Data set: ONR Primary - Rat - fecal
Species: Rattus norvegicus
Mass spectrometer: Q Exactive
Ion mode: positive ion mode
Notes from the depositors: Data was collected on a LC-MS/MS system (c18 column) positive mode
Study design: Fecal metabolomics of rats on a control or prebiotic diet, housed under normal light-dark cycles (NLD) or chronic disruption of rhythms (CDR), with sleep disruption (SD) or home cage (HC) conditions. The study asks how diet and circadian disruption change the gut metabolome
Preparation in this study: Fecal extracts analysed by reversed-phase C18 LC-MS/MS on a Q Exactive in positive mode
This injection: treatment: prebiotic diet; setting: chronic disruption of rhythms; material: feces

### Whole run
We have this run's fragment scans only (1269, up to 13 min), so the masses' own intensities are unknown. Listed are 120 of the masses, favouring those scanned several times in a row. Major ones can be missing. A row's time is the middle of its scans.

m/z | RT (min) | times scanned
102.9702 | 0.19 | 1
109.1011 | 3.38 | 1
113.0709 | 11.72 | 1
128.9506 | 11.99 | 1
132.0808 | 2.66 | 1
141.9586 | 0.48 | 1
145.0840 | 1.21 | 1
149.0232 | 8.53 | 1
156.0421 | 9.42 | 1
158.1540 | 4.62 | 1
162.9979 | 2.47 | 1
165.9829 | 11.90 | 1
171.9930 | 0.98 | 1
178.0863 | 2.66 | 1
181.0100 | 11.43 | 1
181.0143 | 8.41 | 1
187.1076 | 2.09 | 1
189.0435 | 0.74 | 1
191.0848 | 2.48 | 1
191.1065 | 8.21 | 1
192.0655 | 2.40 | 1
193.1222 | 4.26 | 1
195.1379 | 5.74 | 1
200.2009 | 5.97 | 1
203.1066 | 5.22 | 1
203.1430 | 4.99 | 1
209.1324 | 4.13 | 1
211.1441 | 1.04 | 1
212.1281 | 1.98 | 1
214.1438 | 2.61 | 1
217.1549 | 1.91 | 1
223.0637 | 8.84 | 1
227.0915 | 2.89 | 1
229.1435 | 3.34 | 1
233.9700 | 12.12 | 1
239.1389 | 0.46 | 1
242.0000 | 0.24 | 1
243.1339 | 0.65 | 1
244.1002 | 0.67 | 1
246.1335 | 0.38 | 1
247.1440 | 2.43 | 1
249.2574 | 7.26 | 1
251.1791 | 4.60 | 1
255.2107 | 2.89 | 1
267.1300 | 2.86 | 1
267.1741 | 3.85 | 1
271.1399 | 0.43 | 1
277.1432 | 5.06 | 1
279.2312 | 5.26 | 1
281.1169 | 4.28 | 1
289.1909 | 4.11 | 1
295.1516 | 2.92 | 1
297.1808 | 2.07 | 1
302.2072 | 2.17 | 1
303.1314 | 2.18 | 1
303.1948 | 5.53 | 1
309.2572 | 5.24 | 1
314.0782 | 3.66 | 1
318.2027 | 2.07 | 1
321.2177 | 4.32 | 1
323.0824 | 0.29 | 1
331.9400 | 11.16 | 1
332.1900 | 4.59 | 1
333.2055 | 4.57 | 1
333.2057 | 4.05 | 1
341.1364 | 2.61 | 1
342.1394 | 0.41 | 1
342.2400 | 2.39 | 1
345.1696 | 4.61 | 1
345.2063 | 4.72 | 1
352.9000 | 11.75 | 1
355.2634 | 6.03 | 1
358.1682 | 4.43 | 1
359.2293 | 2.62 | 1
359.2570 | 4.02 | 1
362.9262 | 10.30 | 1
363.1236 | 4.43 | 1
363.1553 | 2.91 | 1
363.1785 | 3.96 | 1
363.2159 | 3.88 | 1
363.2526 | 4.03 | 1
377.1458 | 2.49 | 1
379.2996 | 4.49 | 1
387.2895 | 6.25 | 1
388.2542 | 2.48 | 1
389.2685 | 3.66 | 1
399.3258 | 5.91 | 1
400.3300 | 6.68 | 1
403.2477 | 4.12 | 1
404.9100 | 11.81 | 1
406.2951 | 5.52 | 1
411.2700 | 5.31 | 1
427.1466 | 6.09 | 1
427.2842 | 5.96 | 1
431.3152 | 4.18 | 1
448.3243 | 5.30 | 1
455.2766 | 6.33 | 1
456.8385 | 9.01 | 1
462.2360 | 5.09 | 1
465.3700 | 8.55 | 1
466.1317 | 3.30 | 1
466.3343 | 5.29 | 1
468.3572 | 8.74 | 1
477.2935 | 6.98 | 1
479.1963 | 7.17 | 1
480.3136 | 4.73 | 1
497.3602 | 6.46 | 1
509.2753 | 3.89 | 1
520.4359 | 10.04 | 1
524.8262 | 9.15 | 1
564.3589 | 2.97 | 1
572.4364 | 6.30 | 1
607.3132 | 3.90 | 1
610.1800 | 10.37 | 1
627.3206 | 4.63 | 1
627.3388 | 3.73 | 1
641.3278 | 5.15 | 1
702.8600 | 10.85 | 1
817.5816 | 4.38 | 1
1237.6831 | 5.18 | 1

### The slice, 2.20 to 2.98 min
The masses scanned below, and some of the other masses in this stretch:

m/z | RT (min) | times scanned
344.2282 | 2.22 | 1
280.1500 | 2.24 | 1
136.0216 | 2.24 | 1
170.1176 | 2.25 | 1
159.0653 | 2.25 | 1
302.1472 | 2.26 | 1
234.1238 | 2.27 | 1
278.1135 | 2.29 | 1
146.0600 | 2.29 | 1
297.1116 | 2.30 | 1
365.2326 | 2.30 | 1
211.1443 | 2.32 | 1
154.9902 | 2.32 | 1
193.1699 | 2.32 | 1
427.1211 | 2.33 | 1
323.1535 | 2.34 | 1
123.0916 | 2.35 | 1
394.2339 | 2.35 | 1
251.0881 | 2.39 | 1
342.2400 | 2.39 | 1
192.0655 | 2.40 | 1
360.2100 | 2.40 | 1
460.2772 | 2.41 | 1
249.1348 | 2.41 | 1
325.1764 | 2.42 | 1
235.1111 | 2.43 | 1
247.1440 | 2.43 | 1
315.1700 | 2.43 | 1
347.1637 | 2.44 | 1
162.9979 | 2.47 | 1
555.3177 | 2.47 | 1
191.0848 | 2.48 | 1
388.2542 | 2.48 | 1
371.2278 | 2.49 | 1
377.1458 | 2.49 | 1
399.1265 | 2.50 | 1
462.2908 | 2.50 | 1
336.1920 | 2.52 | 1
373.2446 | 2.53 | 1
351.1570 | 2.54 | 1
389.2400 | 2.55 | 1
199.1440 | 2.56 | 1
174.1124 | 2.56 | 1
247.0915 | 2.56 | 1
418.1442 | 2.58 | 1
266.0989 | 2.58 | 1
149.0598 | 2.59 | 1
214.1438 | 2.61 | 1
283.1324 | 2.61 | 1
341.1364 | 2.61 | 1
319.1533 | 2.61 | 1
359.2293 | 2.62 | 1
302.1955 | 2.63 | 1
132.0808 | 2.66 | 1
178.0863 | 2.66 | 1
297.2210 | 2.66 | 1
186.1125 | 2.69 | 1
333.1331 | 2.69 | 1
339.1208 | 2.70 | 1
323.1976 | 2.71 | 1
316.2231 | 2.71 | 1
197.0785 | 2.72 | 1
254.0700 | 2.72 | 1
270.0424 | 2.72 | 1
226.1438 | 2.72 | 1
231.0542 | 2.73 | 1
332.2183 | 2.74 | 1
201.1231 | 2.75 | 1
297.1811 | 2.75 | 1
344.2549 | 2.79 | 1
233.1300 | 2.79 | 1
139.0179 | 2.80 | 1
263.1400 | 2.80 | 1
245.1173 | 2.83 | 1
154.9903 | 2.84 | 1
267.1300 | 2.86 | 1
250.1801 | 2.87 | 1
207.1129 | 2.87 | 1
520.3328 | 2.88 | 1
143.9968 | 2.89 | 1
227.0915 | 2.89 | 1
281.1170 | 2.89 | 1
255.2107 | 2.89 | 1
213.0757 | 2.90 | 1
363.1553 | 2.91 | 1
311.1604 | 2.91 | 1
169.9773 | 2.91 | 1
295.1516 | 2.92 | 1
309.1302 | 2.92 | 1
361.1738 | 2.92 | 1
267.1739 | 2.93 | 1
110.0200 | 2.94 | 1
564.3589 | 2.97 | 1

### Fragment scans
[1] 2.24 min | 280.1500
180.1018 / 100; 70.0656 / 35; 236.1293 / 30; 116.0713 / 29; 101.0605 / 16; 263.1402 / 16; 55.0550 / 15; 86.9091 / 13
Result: By mass alone: 116.0713 C5H10NO2+, 101.0605 C5H9O2+, 70.0656 C4H8N+, 55.0550 C4H7+. Commonly read as 70.0656 (proline immonium), though other structures fit.

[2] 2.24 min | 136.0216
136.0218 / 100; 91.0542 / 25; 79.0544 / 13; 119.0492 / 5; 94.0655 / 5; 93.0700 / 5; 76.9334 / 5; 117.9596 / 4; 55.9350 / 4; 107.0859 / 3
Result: Tentative composition C7H6NS+. A better scan would help confirm this.

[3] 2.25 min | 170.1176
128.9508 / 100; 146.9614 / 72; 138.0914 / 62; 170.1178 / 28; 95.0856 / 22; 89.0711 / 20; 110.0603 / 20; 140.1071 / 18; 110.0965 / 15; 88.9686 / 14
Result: Neutral losses: CH2O to 140.1071, CH4O to 138.0914, C2H4O2 to 110.0965, C2H5NO2 to 95.0856. Likely formula C9H15NO2 ([M+H]+, ion C9H16NO2+). Some main peaks are unassigned, so the spectrum may be mixed.

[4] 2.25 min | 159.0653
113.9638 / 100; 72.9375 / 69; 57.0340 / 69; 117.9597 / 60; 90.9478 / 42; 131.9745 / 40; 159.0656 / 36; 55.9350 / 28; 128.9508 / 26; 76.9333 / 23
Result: Tentative composition C7H11O4+. This spectrum alone may not be enough to confirm it. Some main peaks are unassigned, so the spectrum may be mixed.

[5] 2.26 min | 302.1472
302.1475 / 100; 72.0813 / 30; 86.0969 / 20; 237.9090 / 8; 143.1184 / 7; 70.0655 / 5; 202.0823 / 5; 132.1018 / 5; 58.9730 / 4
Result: By mass alone: 143.1184 C7H15N2O+, 132.1018 C6H14NO2+, 86.0969 C5H12N+, 72.0813 C4H10N+, 70.0655 C4H8N+. Commonly read as 86.0969 (leucine or isoleucine immonium), 70.0655 (proline immonium), though other structures fit.

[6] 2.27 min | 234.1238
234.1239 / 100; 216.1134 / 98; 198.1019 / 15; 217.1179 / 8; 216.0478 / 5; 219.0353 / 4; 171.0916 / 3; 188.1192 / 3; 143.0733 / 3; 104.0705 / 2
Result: Neutral losses: H2O to 216.1134, 2 H2O to 198.1019. Tentative composition C12H16N3O2+.

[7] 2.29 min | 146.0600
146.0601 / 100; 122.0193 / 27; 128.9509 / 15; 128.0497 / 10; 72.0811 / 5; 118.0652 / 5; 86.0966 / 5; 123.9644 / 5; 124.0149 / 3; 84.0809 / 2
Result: Neutral losses: H2O to 128.0497, CO to 118.0652. The ion is C9H8NO+.

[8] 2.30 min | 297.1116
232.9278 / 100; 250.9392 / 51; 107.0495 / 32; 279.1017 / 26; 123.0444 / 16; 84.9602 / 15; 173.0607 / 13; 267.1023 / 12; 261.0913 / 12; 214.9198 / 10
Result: Neutral losses: H2O to 279.1017, CH2O to 267.1023, 2 H2O to 261.0913. Tentative composition C18H17O4+.

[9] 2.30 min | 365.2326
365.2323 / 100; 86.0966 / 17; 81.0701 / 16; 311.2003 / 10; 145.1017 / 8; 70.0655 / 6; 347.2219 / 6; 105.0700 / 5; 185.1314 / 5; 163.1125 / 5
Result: Neutral losses: H2O to 347.2219, 3 H2O to 311.2003. By mass alone: 145.1017 C11H13+, 105.0700 C8H9+, 86.0966 C5H12N+, 81.0701 C6H9+, 70.0655 C4H8N+. Commonly read as 86.0966 (leucine or isoleucine immonium), 70.0655 (proline immonium), though other structures fit. Ranked ion formulas (unconfirmed): C22H29N4O+ 0.10.

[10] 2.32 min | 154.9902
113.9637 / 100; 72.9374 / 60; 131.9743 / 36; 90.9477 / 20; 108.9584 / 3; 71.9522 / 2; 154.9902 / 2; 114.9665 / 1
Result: Reads as inorganic or metal-containing ion.

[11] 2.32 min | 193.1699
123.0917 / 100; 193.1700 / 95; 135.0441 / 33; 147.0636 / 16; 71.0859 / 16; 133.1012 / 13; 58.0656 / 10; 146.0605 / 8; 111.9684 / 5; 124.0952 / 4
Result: Tentative composition C12H21N2+.

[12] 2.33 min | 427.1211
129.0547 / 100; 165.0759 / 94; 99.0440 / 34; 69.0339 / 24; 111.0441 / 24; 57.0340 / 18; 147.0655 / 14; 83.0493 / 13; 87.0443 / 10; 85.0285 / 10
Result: By mass alone: 129.0547 C6H9O3+, 111.0441 C6H7O2+, 99.0440 C5H7O2+, 69.0339 C4H5O+, 57.0340 C3H5O+. Ranked ion formulas (unconfirmed): C17H24NaO11+ 0.54; C23H23O6S+ 0.22. Top candidate: [M+Na]+ of C17H24O11.

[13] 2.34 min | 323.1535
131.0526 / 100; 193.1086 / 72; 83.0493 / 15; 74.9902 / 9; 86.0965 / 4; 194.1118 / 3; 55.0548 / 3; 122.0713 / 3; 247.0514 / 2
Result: By mass alone: 83.0493 C5H7O+. Ranked ion formulas (unconfirmed): C15H23N4O2S+ 0.76. Top candidate: [M+H]+ of C15H22N4O2S.

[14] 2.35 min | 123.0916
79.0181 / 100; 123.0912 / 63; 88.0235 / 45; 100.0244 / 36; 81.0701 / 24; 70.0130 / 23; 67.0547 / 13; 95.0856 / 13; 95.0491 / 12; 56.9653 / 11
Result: Tentative composition C7H11N2+. A better scan would help confirm this. Some main peaks are unassigned, so the spectrum may be mixed.

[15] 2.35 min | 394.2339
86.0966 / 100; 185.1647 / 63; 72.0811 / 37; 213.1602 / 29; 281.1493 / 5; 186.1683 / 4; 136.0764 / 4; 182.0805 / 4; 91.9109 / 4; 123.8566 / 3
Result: [M+H]+ of C20H31N3O5; a weak lead is Leu-Val-Tyr, CC(C)CC(N)C(=O)NC(C(=O)NC(Cc1ccc(O)cc1)C(=O)O)C(C)C or something close to it.
Possible structures for C20H31N3O5 [M+H]+ (probability): 41% Leu-Val-Tyr, CC(C)CC(N)C(=O)NC(C(=O)NC(Cc1ccc(O)cc1)C(=O)O)C(C)C; 12% Ile-Val-Tyr, CCC(C)C(N)C(=O)NC(C(=O)NC(Cc1ccc(O)cc1)C(=O)O)C(C)C; 47% none of these

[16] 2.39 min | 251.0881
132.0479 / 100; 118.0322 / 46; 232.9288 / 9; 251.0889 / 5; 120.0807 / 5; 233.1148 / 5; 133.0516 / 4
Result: Ranked ion formulas (unconfirmed): C9H19N2O2S2+ 0.61. Top candidate: [M+H]+ of C9H18N2O2S2.

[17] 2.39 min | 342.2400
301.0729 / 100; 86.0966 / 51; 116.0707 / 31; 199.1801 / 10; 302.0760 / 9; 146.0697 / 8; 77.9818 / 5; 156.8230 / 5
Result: By mass alone: 116.0707 C5H10NO2+, 86.0966 C5H12N+. Commonly read as 86.0966 (leucine or isoleucine immonium), though other structures fit.

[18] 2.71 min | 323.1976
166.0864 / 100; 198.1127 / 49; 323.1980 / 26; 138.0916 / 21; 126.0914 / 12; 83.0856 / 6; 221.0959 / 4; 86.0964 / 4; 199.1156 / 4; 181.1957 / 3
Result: By mass alone: 138.0916 C8H12NO+, 126.0914 C7H12NO+, 83.0856 C6H11+. Ranked ion formulas (unconfirmed): C17H27N2O4+ 0.18.

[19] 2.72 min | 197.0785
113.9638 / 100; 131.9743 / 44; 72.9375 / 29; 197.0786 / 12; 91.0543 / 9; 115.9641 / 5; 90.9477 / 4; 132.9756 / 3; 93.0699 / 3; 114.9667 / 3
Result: Reads as inorganic or metal-containing ion.

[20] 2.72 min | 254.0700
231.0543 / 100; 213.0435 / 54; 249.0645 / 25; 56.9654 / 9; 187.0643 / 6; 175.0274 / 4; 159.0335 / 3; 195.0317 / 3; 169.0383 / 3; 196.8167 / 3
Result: Reads as metal adduct ion.

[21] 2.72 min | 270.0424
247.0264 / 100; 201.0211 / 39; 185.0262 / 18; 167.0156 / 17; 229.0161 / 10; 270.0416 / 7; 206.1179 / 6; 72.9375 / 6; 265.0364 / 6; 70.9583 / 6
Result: Reads as iron adduct ion (FeC10H16NO4+).

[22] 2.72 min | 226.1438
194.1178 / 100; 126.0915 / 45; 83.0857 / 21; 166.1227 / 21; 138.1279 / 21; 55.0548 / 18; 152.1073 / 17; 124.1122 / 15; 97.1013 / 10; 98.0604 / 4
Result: Neutral losses: CH4O to 194.1178, C2H4O2 to 166.1227. Likely formula C12H19NO3 ([M+H]+, ion C12H20NO3+).

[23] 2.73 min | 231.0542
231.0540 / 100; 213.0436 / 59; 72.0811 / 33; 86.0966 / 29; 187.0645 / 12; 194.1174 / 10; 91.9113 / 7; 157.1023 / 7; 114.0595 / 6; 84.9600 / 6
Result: Reads as metal adduct ion. A better scan would help confirm this.

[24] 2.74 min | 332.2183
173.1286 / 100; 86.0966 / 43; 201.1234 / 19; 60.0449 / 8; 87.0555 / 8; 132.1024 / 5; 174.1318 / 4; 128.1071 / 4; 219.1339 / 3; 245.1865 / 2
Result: Likely formula C15H29N3O5 ([M+H]+, ion C15H30N3O5+).
Possible structures for C15H29N3O5 [M+H]+ (probability): 16% Ser-Ile-Ile, CCC(C)C(NC(=O)C(NC(=O)C(N)CO)C(C)CC)C(=O)O; 10% Ser-Ile-Leu, CCC(C)C(NC(=O)C(N)CO)C(=O)NC(CC(C)C)C(=O)O; 4% Ser-Leu-Leu, CC(C)CC(NC(=O)C(CC(C)C)NC(=O)C(N)CO)C(=O)O; 4% Ser-Leu-Ile, CCC(C)C(NC(=O)C(CC(C)C)NC(=O)C(N)CO)C(=O)O; 66% none of these

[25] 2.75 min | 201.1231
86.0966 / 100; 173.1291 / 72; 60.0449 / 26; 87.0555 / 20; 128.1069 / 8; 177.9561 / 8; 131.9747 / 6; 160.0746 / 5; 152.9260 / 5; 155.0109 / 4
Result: Neutral losses: CO to 173.1291. Likely formula C9H16N2O3 ([M+H]+, ion C9H17N2O3+). Likely class: Carboxylic acids and derivatives.
Possible structures for C9H16N2O3 [M+H]+ (probability): 26% Cyclo-(Ile-Ser), CCC(C)C1NC(=O)C(CO)NC1=O; 19% CC(C)CC1N=C(O)C(CO)N=C1O; 55% none of these

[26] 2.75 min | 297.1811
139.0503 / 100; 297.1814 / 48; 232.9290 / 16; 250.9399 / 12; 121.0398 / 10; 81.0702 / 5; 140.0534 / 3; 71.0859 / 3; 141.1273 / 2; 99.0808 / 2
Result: Tentative composition C15H25N2O4+. This ion alone may not settle the call.

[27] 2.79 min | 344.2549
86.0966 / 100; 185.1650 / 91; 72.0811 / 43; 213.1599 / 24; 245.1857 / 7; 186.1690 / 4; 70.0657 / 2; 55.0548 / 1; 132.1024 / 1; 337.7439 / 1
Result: Likely formula C17H33N3O4 ([M+H]+, ion C17H34N3O4+).
Possible structures for C17H33N3O4 [M+H]+ (probability): 6% Val-Ile-Ile, CCC(C)C(NC(=O)C(NC(=O)C(N)C(C)C)C(C)CC)C(=O)O; 4% Val-Ile-Leu, CCC(C)C(NC(=O)C(N)C(C)C)C(=O)NC(CC(C)C)C(=O)O; 3% Val-Leu-Ile, CCC(C)C(NC(=O)C(CC(C)C)NC(=O)C(N)C(C)C)C(=O)O; 87% none of these

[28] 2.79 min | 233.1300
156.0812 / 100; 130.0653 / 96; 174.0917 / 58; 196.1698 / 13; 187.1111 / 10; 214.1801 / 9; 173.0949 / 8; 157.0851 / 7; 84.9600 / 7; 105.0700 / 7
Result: By mass alone: 156.0812 C11H10N+, 130.0653 C9H8N+, 105.0700 C8H9+. Commonly read as 130.0653 (indole methylene), though other structures fit.

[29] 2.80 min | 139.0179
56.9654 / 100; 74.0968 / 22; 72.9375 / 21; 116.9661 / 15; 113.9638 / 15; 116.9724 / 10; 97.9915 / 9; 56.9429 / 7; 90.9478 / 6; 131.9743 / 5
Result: Reads as inorganic or metal-containing ion.

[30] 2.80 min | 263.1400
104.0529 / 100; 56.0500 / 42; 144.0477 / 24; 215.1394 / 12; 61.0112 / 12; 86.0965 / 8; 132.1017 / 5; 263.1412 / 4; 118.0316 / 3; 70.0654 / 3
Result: By mass alone: 86.0965 C5H12N+, 56.0500 C3H6N+.

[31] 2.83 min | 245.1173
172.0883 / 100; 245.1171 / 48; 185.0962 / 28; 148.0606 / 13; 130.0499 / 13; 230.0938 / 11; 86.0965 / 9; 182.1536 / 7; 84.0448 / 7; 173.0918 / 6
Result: Neutral losses: C2H4O2 to 185.0962. Likely formula C15H16O3 ([M+H]+, ion C15H17O3+). A better scan would help confirm this.
Possible structures (probability): 8% 1-(6,7-dimethoxy-8-methylnaphthalen-2-yl)ethanone, COc1cc2ccc(C(C)=O)cc2c(C)c1OC as [M+H]+; 5% 4-(3,4-dimethoxyphenyl)-2,6-dimethylpyrylium, COc1ccc(-c2cc(C)[o+]c(C)c2)cc1OC as [M]+; 3% 1-(5,8-dimethoxy-6-methylnaphthalen-2-yl)ethanone, COc1cc(C)c(OC)c2ccc(C(C)=O)cc12 as [M+H]+; 84% none of these

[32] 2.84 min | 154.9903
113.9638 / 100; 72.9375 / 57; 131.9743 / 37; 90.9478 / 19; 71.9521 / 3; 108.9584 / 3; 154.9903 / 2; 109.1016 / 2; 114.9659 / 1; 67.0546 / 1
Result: Reads as inorganic or metal-containing ion.

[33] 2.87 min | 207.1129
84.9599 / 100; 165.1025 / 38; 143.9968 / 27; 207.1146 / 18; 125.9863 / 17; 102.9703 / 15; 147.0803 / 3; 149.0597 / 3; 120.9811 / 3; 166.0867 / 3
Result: Reads as calcium adduct ion (CaC5H19N4O2+).

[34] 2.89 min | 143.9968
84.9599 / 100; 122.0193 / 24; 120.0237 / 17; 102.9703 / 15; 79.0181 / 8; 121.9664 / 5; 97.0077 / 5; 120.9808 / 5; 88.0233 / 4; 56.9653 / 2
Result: Reads as inorganic or metal-containing ion. A better scan would help confirm this.

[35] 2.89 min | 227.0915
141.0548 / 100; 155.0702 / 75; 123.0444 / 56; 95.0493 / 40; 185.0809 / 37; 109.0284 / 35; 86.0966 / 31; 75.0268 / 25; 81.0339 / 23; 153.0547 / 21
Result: Neutral losses: C2H2O to 185.0809, C5H8O4 to 95.0493, C6H10O4 to 81.0339. By mass alone: 155.0702 C8H11O3+, 141.0548 C7H9O3+, 123.0444 C7H7O2+, 109.0284 C6H5O2+, 95.0493 C6H7O+.

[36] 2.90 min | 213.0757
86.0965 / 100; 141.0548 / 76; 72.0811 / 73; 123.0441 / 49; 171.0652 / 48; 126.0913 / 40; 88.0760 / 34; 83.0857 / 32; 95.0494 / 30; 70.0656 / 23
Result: Neutral losses: C2H2O to 171.0652. By mass alone: 141.0548 C7H9O3+, 123.0441 C7H7O2+, 95.0494 C6H7O+, 83.0857 C6H11+, 70.0656 C4H8N+. Commonly read as 70.0656 (proline immonium), though other structures fit.

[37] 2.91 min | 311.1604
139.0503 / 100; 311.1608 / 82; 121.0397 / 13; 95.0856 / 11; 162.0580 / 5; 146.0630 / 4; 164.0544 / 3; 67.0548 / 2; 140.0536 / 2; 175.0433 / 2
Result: Tentative composition C18H24NaO3+. This ion alone may not settle the call. Some main peaks are unassigned, so the spectrum may be mixed.

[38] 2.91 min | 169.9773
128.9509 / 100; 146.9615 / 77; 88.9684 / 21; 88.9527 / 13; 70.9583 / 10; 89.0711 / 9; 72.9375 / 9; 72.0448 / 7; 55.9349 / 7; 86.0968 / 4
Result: Reads as inorganic or metal-containing ion.

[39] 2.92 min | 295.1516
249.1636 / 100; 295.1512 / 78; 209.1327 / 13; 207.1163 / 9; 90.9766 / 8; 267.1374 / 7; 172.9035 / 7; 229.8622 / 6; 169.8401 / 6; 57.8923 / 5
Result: Tentative composition C14H24NaO5+. A better scan would help confirm this.

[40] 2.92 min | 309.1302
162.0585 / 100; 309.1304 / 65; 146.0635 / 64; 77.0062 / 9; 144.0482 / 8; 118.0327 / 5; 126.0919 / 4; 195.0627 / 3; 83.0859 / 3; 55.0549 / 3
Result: Tentative composition C12H25N2O3S2+.

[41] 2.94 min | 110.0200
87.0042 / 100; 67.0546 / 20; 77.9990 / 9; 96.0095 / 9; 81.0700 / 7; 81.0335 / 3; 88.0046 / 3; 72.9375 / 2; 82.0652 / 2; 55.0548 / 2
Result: Reads as inorganic or metal-containing ion. A better scan would help confirm this.

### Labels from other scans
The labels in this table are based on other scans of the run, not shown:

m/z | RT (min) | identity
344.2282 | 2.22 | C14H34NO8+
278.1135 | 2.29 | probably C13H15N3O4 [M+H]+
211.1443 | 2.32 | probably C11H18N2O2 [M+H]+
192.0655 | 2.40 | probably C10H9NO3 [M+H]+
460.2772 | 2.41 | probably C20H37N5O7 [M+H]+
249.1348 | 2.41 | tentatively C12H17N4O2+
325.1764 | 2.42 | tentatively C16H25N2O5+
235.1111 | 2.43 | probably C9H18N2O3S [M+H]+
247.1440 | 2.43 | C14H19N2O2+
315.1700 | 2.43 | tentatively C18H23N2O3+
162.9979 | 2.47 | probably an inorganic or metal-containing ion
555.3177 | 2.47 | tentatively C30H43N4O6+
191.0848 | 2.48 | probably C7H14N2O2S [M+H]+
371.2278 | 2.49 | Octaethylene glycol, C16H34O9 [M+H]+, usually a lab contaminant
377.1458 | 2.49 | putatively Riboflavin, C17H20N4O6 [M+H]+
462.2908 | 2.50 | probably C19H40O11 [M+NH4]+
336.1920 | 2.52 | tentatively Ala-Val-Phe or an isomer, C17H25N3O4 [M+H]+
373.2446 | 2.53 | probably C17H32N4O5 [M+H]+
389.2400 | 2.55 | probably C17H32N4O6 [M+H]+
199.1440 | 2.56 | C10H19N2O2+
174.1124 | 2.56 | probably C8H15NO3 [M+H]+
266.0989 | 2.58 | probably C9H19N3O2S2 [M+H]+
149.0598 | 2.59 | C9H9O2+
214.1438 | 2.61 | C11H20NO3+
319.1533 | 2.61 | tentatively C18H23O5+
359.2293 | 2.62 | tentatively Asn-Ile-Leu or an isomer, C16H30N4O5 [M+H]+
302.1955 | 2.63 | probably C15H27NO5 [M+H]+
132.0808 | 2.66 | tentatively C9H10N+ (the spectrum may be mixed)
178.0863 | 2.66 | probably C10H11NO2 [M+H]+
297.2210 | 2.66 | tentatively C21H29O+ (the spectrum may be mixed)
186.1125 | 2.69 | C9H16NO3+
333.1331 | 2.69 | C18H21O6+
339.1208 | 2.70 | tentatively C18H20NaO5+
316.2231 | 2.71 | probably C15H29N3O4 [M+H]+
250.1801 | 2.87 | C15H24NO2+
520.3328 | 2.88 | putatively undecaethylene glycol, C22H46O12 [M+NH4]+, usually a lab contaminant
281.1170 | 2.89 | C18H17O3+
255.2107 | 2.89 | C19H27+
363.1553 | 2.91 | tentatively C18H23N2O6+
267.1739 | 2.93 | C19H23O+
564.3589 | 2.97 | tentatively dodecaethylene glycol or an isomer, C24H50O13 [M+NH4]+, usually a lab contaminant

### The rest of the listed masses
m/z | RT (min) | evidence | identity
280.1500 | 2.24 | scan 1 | no label
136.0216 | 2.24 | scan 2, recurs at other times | tentatively C7H6NS+ (perhaps background, or a peak's tail)
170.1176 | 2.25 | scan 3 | probably C9H15NO2 [M+H]+ (the spectrum may be mixed)
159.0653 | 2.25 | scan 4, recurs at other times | tentatively C7H11O4+ (the spectrum may be mixed) (perhaps background, or a peak's tail)
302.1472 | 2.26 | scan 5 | no label
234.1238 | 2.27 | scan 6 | tentatively C12H16N3O2+
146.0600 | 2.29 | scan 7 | probably C9H8NO+
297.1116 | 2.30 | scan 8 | tentatively C18H17O4+
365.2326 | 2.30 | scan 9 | no label
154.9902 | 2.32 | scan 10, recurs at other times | probably an inorganic or metal-containing ion (perhaps background, or a peak's tail)
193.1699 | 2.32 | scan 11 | tentatively C12H21N2+
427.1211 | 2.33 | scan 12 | no label
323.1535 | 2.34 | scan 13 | no label
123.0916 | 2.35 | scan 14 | tentatively C7H11N2+ (the spectrum may be mixed)
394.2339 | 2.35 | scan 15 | tentatively Leu-Val-Tyr or an isomer, C20H31N3O5 [M+H]+
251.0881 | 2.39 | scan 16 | no label
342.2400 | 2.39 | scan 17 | no label
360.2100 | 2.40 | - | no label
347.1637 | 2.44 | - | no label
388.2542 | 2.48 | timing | probably [M+NH4]+ of the molecule that gives 371.2278 (Octaethylene glycol), usually a lab contaminant
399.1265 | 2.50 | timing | probably [M+Na]+ of the molecule that gives 377.1458 (putatively Riboflavin)
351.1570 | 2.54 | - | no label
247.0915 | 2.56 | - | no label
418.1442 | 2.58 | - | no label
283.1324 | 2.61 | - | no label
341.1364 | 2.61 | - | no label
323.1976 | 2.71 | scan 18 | no label
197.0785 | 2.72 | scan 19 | probably an inorganic or metal-containing ion
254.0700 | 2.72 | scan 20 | probably a metal adduct ion
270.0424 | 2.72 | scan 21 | probably an iron adduct ion
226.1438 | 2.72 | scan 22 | probably C12H19NO3 [M+H]+
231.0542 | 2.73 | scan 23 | probably a metal adduct ion
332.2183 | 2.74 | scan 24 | probably C15H29N3O5 [M+H]+
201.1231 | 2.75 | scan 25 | probably C9H16N2O3 [M+H]+
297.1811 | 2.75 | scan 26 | tentatively C15H25N2O4+
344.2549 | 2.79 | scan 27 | probably C17H33N3O4 [M+H]+
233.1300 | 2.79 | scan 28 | no label
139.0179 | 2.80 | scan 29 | probably an inorganic or metal-containing ion
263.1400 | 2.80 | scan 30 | no label
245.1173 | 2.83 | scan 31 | probably C15H16O3 [M+H]+
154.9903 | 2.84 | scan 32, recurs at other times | probably an inorganic or metal-containing ion (perhaps background, or a peak's tail)
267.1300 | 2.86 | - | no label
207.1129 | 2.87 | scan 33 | probably a calcium adduct ion
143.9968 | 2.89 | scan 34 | probably an inorganic or metal-containing ion
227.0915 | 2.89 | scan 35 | no label
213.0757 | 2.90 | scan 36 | no label
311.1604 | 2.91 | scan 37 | tentatively C18H24NaO3+ (the spectrum may be mixed)
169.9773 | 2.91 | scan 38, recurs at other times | probably an inorganic or metal-containing ion (perhaps background, or a peak's tail)
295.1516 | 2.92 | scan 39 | tentatively C14H24NaO5+
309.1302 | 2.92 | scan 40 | tentatively C12H25N2O3S2+
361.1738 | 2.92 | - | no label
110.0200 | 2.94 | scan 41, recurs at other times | probably an inorganic or metal-containing ion (perhaps background, or a peak's tail)

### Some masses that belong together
- At 2.49 min, 2 masses probably come from one molecule, Octaethylene glycol (C16H34O9), usually a lab contaminant: 371.2278 [M+H]+ and 388.2542 [M+NH4]+.
- At 2.49 min, 2 masses probably come from one molecule, putatively Riboflavin (C17H20N4O6): 377.1458 [M+H]+ and 399.1265 [M+Na]+.